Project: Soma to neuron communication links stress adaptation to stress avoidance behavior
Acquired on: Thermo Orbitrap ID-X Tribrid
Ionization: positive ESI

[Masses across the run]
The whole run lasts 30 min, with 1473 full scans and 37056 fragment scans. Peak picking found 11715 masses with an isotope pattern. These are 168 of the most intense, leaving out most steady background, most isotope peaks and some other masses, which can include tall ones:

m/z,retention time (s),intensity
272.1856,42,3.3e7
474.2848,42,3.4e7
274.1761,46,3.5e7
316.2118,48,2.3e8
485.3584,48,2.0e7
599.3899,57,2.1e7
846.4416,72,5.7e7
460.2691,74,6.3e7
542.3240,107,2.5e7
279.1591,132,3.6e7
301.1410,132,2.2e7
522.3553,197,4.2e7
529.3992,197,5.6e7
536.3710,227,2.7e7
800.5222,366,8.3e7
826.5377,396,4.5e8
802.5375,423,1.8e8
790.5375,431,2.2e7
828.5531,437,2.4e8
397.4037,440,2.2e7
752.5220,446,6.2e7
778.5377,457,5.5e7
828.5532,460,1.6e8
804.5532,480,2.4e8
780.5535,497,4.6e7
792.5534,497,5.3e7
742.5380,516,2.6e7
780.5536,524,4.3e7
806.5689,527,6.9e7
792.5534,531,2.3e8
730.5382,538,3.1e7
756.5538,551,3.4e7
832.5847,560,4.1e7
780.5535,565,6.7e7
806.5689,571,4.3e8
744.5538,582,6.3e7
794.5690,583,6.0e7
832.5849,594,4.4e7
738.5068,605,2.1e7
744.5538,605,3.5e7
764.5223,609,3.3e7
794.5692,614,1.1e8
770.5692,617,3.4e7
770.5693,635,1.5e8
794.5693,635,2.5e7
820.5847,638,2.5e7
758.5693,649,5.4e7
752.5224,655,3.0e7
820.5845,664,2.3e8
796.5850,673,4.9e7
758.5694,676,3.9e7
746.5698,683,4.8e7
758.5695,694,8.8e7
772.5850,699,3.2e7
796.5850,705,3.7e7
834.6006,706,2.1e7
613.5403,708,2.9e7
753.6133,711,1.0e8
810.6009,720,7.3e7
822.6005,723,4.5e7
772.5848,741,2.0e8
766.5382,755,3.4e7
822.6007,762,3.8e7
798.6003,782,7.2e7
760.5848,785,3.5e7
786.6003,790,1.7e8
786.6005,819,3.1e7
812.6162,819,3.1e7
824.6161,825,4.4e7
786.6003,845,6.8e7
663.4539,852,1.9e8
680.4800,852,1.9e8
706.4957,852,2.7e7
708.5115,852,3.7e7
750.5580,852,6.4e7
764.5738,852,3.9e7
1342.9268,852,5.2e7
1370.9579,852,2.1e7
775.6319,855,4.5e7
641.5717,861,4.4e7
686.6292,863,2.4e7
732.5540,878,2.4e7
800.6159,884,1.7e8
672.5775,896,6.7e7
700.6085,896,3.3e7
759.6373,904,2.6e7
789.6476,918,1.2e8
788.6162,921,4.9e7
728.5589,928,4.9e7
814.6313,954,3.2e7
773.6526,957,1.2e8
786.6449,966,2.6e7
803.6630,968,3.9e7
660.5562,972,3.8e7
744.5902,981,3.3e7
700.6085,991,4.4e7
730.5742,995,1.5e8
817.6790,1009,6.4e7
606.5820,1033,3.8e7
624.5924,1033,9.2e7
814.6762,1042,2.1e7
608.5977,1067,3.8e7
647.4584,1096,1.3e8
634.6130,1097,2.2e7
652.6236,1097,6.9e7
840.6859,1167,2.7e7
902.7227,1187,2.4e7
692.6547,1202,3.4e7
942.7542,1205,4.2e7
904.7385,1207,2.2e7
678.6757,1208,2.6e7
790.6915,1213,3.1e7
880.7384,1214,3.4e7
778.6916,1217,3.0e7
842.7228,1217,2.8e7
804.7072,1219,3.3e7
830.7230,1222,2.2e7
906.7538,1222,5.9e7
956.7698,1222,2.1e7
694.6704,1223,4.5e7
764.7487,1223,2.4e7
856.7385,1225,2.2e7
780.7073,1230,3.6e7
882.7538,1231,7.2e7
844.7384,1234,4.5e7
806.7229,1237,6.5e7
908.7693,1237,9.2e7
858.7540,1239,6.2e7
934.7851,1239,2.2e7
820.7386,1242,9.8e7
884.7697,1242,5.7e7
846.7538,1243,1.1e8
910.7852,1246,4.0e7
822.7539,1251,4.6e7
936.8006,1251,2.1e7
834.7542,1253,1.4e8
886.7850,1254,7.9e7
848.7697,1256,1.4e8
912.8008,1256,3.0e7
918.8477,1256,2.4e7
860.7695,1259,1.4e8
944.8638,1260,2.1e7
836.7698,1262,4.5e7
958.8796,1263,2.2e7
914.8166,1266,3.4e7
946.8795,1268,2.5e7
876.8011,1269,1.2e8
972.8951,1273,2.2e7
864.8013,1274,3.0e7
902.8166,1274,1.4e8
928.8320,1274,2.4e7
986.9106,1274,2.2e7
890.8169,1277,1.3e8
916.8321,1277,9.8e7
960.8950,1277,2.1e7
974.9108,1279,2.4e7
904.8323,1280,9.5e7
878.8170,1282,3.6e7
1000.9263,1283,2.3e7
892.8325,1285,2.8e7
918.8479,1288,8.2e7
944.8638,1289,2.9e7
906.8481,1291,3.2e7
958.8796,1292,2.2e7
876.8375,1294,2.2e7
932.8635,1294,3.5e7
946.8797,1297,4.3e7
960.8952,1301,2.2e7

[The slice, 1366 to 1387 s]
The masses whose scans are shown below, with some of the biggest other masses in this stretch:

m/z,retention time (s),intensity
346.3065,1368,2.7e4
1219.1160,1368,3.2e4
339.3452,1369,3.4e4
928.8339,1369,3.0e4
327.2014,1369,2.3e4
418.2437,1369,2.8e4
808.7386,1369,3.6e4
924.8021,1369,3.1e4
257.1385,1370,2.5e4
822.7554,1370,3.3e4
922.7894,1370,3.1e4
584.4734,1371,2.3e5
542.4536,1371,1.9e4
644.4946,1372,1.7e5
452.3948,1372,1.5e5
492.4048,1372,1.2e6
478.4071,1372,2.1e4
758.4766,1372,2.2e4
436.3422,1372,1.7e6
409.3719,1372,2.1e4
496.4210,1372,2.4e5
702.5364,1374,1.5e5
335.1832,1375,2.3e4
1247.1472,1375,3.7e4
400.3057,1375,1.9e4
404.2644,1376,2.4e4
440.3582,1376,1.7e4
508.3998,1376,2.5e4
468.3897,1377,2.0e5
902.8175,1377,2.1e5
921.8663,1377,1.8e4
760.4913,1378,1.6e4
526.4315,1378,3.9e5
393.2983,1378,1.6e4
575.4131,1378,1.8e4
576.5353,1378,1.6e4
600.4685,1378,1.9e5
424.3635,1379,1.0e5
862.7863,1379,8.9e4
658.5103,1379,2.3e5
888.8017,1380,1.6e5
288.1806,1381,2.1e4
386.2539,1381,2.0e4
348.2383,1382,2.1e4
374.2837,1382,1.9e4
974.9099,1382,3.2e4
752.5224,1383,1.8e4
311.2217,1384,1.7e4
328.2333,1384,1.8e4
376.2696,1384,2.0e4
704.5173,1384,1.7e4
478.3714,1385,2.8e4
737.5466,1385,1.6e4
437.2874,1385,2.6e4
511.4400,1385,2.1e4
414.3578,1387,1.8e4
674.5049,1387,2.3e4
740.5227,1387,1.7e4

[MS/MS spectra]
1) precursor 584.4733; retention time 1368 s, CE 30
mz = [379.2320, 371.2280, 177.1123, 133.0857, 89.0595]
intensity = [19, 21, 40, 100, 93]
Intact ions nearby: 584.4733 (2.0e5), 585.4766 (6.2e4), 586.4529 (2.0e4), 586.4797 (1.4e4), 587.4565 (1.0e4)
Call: [M+NH4]+ of C30H62O9; a weak lead is CCCCCCCCCCCCCCOCCOCCOCCOCCOCCOCCOCCOCCO or something close to it. (p = 0.60).
Annotated peaks:
- 371.2280 C16H35O9+
- 177.1123 C8H17O4+
- 133.0857 C6H13O3+
- 89.0595 C4H9O2+

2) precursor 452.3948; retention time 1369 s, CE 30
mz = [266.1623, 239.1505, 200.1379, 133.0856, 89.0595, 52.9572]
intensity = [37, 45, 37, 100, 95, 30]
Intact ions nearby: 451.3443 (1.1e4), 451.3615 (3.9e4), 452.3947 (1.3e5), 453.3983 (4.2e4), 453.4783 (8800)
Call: [M+NH4]+ of C24H50O6; a weak lead is CCCCCCCCCCCCCCOCCOCCOCCOCCOCCO or something close to it. (p = 0.52) Class: Organooxygen compounds.

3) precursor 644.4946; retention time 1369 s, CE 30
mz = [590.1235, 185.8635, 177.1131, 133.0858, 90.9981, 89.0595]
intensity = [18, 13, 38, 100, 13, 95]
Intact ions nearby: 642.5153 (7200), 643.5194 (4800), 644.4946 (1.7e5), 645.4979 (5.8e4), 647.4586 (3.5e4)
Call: Likely formula C32H66O11 ([M+NH4]+, ion C32H70NO11+). (p = 0.86).
Chance of each structure for C32H66O11 [M+NH4]+:
- CCCCCCCCCCCCOCCOCCOCCOCCOCCOCCOCCOCCOCCOCCO: 0.37
- CC(C)CC(C)CC(CC(C)C)OCCOCCOCCOCCOCCOCCOCCOCCOCCOCCO: 0.06
- CCCCCCCCCCC(C)OCCOCCOCCOCCOCCOCCOCCOCCOCCOCCO (in silico): 0.04
- other: 0.53
Annotated peaks:
- 133.0858 C6H13O3+
- 89.0595 C4H9O2+

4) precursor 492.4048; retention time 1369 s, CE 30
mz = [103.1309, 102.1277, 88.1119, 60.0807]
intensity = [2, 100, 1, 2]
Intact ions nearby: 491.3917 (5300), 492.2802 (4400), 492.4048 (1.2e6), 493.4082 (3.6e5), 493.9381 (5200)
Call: Best ion formula, uncertain: C30H54NO4+. (p = 0.68).
Annotated peaks:
- 102.1277 C6H16N+

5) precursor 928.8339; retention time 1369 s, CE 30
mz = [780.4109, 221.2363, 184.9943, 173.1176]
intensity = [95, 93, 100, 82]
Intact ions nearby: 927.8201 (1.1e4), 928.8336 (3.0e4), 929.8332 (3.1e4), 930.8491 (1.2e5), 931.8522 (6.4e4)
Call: Best ion formula, uncertain: C59H110NO6+. This scan alone may not settle the call. Some main peaks are unassigned, so the spectrum may be mixed.

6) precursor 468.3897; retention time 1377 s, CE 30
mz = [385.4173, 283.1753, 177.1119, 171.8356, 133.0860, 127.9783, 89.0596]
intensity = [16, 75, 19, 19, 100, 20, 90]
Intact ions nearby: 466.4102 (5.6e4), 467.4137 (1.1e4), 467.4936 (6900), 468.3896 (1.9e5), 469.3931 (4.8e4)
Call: Likely formula C24H50O7 ([M+NH4]+, ion C24H54NO7+). (p = 0.87). Class: Organooxygen compounds.
Chance of each structure for C24H50O7 [M+NH4]+:
- Hexaethylene glycol monododecyl ether, CCCCCCCCCCCCOCCOCCOCCOCCOCCOCCO: 0.15
- CCCCCCCCCCC(C)OCCOCCOCCOCCOCCOCCO (in silico): 0.05
- CCCCCCCC(CCCC)OCCOCCOCCOCCOCCOCCO: 0.04
- other: 0.76
Annotated peaks:
- 283.1753 C12H27O7+

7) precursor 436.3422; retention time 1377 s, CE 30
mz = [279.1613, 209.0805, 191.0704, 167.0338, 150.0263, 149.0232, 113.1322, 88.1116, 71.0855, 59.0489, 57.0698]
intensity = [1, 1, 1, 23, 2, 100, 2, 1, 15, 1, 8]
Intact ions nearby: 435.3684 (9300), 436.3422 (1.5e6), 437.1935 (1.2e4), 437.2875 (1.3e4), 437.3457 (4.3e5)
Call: Likely formula C26H42O4 ([M+NH4]+, ion C26H46NO4+). (p = 0.93). Class: Benzene and substituted derivatives.
Chance of each structure for C26H42O4 [M+NH4]+:
- Dinonyl phthalate, CCCCCCCCCOC(=O)c1ccccc1C(=O)OCCCCCCCCC: 0.11
- Octyl decyl phthalate, CCCCCCCCCCOC(=O)c1ccccc1C(=O)OCCCCCCCC: 0.05
- 1-O-heptyl 2-O-undecyl benzene-1,2-dicarboxylate, CCCCCCCCCCCOC(=O)c1ccccc1C(=O)OCCCCCCC: 0.04
- bis(2-ethylheptyl) benzene-1,2-dicarboxylate, CCCCCC(CC)COC(=O)c1ccccc1C(=O)OCC(CC)CCCCC: 0.03
- other: 0.77
Annotated peaks:
- 167.0338 C8H7O4+
- 149.0232 C8H5O3+
- 71.0855 C5H11+
- 57.0698 C4H9+

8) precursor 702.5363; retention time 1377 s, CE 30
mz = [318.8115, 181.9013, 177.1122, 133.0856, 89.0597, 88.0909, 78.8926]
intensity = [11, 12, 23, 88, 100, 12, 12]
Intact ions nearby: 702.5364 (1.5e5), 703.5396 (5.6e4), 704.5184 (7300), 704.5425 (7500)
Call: Likely formula C35H72O12 ([M+NH4]+, ion C35H76NO12+). (p = 0.83). Class: Organooxygen compounds.
Chance of each structure for C35H72O12 [M+NH4]+:
- CCCCCCCCCCCCCOCCOCCOCCOCCOCCOCCOCCOCCOCCOCCOCCO: 0.46
- CC(C)CCCCCCCCCCOCCOCCOCCOCCOCCOCCOCCOCCOCCOCCOCCO: 0.04
- other: 0.50
Annotated peaks:
- 177.1122 C8H17O4+
- 133.0856 C6H13O3+
- 89.0597 C4H9O2+

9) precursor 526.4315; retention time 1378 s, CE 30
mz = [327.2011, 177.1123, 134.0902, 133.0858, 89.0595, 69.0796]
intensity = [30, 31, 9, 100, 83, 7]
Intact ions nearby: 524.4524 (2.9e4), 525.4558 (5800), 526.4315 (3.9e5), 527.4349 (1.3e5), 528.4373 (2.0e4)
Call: Likely formula C27H56O8 ([M+NH4]+, ion C27H60NO8+). (p = 0.98).
Chance of each structure for C27H56O8 [M+NH4]+:
- CCCCCCCCCCCCCOCCOCCOCCOCCOCCOCCOCCO: 0.19
- CCCCCCCCCCCC(C)OCCOCCOCCOCCOCCOCCOCCO (in silico): 0.10
- other: 0.71
Annotated peaks:
- 327.2011 C14H31O8+

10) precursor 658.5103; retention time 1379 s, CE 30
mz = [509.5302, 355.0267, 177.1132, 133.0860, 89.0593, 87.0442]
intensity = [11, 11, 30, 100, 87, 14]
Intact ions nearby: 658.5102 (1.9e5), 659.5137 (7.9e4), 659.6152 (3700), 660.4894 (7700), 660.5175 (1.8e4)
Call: Likely formula C33H68O11 ([M+NH4]+, ion C33H72NO11+). (p = 0.77). Class: Organooxygen compounds.
Chance of each structure for C33H68O11 [M+NH4]+:
- C13-Alcohol-10-ethoxylate, CCCCCCCCCCCCCOCCOCCOCCOCCOCCOCCOCCOCCOCCOCCO: 0.23
- CCCCCCCCCCCC(C)OCCOCCOCCOCCOCCOCCOCCOCCOCCOCCO: 0.20
- CC(C)CCCCCCCCCCOCCOCCOCCOCCOCCOCCOCCOCCOCCOCCO: 0.05
- other: 0.52
Annotated peaks:
- 133.0860 C6H13O3+
- 89.0593 C4H9O2+
- 87.0442 C4H7O2+

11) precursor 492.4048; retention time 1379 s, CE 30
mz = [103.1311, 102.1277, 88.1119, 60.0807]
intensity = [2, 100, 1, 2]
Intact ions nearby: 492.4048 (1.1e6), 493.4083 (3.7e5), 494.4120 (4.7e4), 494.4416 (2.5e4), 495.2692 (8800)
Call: Best ion formula, uncertain: C30H54NO4+. (p = 0.72).
Annotated peaks:
- 102.1277 C6H16N+

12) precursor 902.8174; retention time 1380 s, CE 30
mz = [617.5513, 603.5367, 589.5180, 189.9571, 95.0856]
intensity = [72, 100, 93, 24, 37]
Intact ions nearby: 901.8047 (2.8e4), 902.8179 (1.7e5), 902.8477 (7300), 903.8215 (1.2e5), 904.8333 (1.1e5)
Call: triacylglycerol; TG 54:3; C57H104O6; [M+NH4]+.
Annotated peaks:
- 589.5180 C38H69O4+
- 95.0856 C7H11+

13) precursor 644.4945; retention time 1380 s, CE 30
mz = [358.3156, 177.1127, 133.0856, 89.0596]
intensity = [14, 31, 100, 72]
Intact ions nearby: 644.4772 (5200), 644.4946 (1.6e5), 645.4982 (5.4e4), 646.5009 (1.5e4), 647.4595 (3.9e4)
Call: Likely formula C32H66O11 ([M+NH4]+, ion C32H70NO11+). (p = 0.97). Class: Organooxygen compounds.
Chance of each structure for C32H66O11 [M+NH4]+:
- CCCCCCCCCCCCOCCOCCOCCOCCOCCOCCOCCOCCOCCOCCO: 0.45
- CCCCCCCCCCCCC(O)COCCOCCOCCOCCOCCOCCOCCOCCOCCO: 0.03
- other: 0.52
Annotated peaks:
- 177.1127 C8H17O4+
- 133.0856 C6H13O3+
- 89.0596 C4H9O2+

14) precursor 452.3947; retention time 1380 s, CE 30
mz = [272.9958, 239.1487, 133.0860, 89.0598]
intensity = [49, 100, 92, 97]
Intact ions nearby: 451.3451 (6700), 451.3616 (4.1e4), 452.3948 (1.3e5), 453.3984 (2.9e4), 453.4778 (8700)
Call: [M+NH4]+ of C24H50O6; a weak lead is CCCCCCCCCCCCCCOCCOCCOCCOCCOCCO or something close to it. (p = 0.54). Class: Organooxygen compounds.
Annotated peaks:
- 239.1487 C10H23O6+

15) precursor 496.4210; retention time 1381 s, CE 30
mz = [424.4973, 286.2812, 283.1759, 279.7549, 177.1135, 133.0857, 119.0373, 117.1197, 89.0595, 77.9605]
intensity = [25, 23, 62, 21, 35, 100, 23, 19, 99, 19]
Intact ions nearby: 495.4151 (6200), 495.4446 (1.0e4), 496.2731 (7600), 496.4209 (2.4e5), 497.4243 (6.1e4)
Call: Best ion formula, uncertain: C26H58NO7+. The call may need more than this one scan. (p = 0.82)

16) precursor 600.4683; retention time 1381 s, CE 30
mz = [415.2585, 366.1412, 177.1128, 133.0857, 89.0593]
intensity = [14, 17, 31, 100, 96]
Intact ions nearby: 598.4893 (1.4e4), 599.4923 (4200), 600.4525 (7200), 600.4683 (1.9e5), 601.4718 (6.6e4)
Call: Likely Polidocanol, CCCCCCCCCCCCOCCOCCOCCOCCOCCOCCOCCOCCOCCO or a close isomer (C30H62O10, [M+NH4]+). (p = 0.72). Class: Organooxygen compounds.
Annotated peaks:
- 177.1128 C8H17O4+
- 133.0857 C6H13O3+
- 89.0593 C4H9O2+

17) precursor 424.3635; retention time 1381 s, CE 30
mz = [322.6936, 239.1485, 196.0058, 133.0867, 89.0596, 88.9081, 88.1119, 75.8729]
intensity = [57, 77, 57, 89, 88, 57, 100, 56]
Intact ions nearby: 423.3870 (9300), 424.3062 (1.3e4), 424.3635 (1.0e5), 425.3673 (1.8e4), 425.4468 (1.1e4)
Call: Best ion formula, uncertain: C22H50NO6+.

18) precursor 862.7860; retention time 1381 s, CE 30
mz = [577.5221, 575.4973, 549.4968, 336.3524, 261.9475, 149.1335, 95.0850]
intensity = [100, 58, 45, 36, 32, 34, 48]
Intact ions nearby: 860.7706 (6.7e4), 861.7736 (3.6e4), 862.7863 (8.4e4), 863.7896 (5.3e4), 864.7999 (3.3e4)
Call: Ion formula C54H104NO6+; adduct and structure open.

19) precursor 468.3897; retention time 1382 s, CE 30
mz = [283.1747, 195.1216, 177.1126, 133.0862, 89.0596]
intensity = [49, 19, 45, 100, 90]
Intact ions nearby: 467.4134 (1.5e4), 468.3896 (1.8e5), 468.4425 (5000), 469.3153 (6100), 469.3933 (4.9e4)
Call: Likely formula C24H50O7 ([M+NH4]+, ion C24H54NO7+). (p = 0.84). Class: Organooxygen compounds.
Chance of each structure for C24H50O7 [M+NH4]+:
- Hexaethylene glycol monododecyl ether, CCCCCCCCCCCCOCCOCCOCCOCCOCCOCCO: 0.38
- CCCCCCCCCCC(C)OCCOCCOCCOCCOCCOCCO (in silico): 0.05
- other: 0.57
Annotated peaks:
- 283.1747 C12H27O7+
- 195.1216 C8H19O5+

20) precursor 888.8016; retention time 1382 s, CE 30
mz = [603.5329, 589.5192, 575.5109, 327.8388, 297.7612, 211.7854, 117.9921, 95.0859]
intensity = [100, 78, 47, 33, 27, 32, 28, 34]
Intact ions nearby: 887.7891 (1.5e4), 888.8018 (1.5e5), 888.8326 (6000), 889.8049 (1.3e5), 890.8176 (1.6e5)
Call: Ion formula C56H106NO6+; adduct and structure open. (p = 0.99). Class: Glycerolipids.
Annotated peaks:
- 603.5329 C39H71O4+
- 589.5192 C38H69O4+
- 95.0859 C7H11+

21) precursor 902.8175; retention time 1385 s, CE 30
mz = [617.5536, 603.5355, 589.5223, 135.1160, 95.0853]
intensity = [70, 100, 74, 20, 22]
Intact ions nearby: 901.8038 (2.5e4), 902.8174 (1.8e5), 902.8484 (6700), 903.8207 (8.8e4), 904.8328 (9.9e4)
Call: [M+NH4]+ of TG 54:3, C57H104O6 (rule-based lipid annotation). Only the total of carbons and double bonds is known.
Annotated peaks:
- 603.5355 C39H71O4+
- 135.1160 C10H15+
- 95.0853 C7H11+

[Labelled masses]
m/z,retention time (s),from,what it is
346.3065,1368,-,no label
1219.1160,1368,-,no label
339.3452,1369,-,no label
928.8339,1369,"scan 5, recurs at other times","tentatively C59H110NO6+ (the spectrum may be mixed) (perhaps background, or a peak's tail)"
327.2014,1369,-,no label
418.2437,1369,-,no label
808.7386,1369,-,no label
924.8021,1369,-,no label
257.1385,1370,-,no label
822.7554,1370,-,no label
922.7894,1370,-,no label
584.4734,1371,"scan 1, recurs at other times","tentatively CCCCCCCCCCCCCCOCCOCCOCCOCCOCCOCCOCCOCCO or an isomer, C30H62O9 [M+NH4]+, usually a lab contaminant (perhaps background, or a peak's tail)"
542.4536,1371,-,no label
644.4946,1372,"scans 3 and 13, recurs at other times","probably C32H66O11 [M+NH4]+ (perhaps background, or a peak's tail)"
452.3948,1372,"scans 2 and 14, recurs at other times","tentatively CCCCCCCCCCCCCCOCCOCCOCCOCCOCCO or an isomer, C24H50O6 [M+NH4]+, usually a lab contaminant (perhaps background, or a peak's tail)"
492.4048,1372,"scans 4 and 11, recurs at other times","tentatively C30H54NO4+ (perhaps background, or a peak's tail)"
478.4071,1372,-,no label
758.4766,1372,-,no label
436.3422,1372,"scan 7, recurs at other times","probably C26H42O4 [M+NH4]+ (perhaps background, or a peak's tail)"
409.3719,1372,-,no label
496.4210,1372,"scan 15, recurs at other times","tentatively C26H58NO7+ (perhaps background, or a peak's tail)"
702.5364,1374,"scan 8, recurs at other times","probably C35H72O12 [M+NH4]+ (perhaps background, or a peak's tail)"
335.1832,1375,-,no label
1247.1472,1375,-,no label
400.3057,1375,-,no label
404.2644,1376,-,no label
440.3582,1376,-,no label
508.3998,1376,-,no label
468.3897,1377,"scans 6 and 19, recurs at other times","probably C24H50O7 [M+NH4]+ (perhaps background, or a peak's tail)"
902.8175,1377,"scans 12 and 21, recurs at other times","TG 54:3, C57H104O6 [M+NH4]+ (perhaps background, or a peak's tail)"
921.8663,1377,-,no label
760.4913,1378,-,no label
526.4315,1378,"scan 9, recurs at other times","probably C27H56O8 [M+NH4]+ (perhaps background, or a peak's tail)"
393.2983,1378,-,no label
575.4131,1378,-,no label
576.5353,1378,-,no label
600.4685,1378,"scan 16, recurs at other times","likely Polidocanol or an isomer, C30H62O10 [M+NH4]+, usually a lab contaminant (perhaps background, or a peak's tail)"
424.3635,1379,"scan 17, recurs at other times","tentatively C22H50NO6+ (perhaps background, or a peak's tail)"
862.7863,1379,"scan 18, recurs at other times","probably C54H104NO6+ (perhaps background, or a peak's tail)"
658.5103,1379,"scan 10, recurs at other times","probably C33H68O11 [M+NH4]+ (perhaps background, or a peak's tail)"
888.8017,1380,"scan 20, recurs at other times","C56H106NO6+ (perhaps background, or a peak's tail)"
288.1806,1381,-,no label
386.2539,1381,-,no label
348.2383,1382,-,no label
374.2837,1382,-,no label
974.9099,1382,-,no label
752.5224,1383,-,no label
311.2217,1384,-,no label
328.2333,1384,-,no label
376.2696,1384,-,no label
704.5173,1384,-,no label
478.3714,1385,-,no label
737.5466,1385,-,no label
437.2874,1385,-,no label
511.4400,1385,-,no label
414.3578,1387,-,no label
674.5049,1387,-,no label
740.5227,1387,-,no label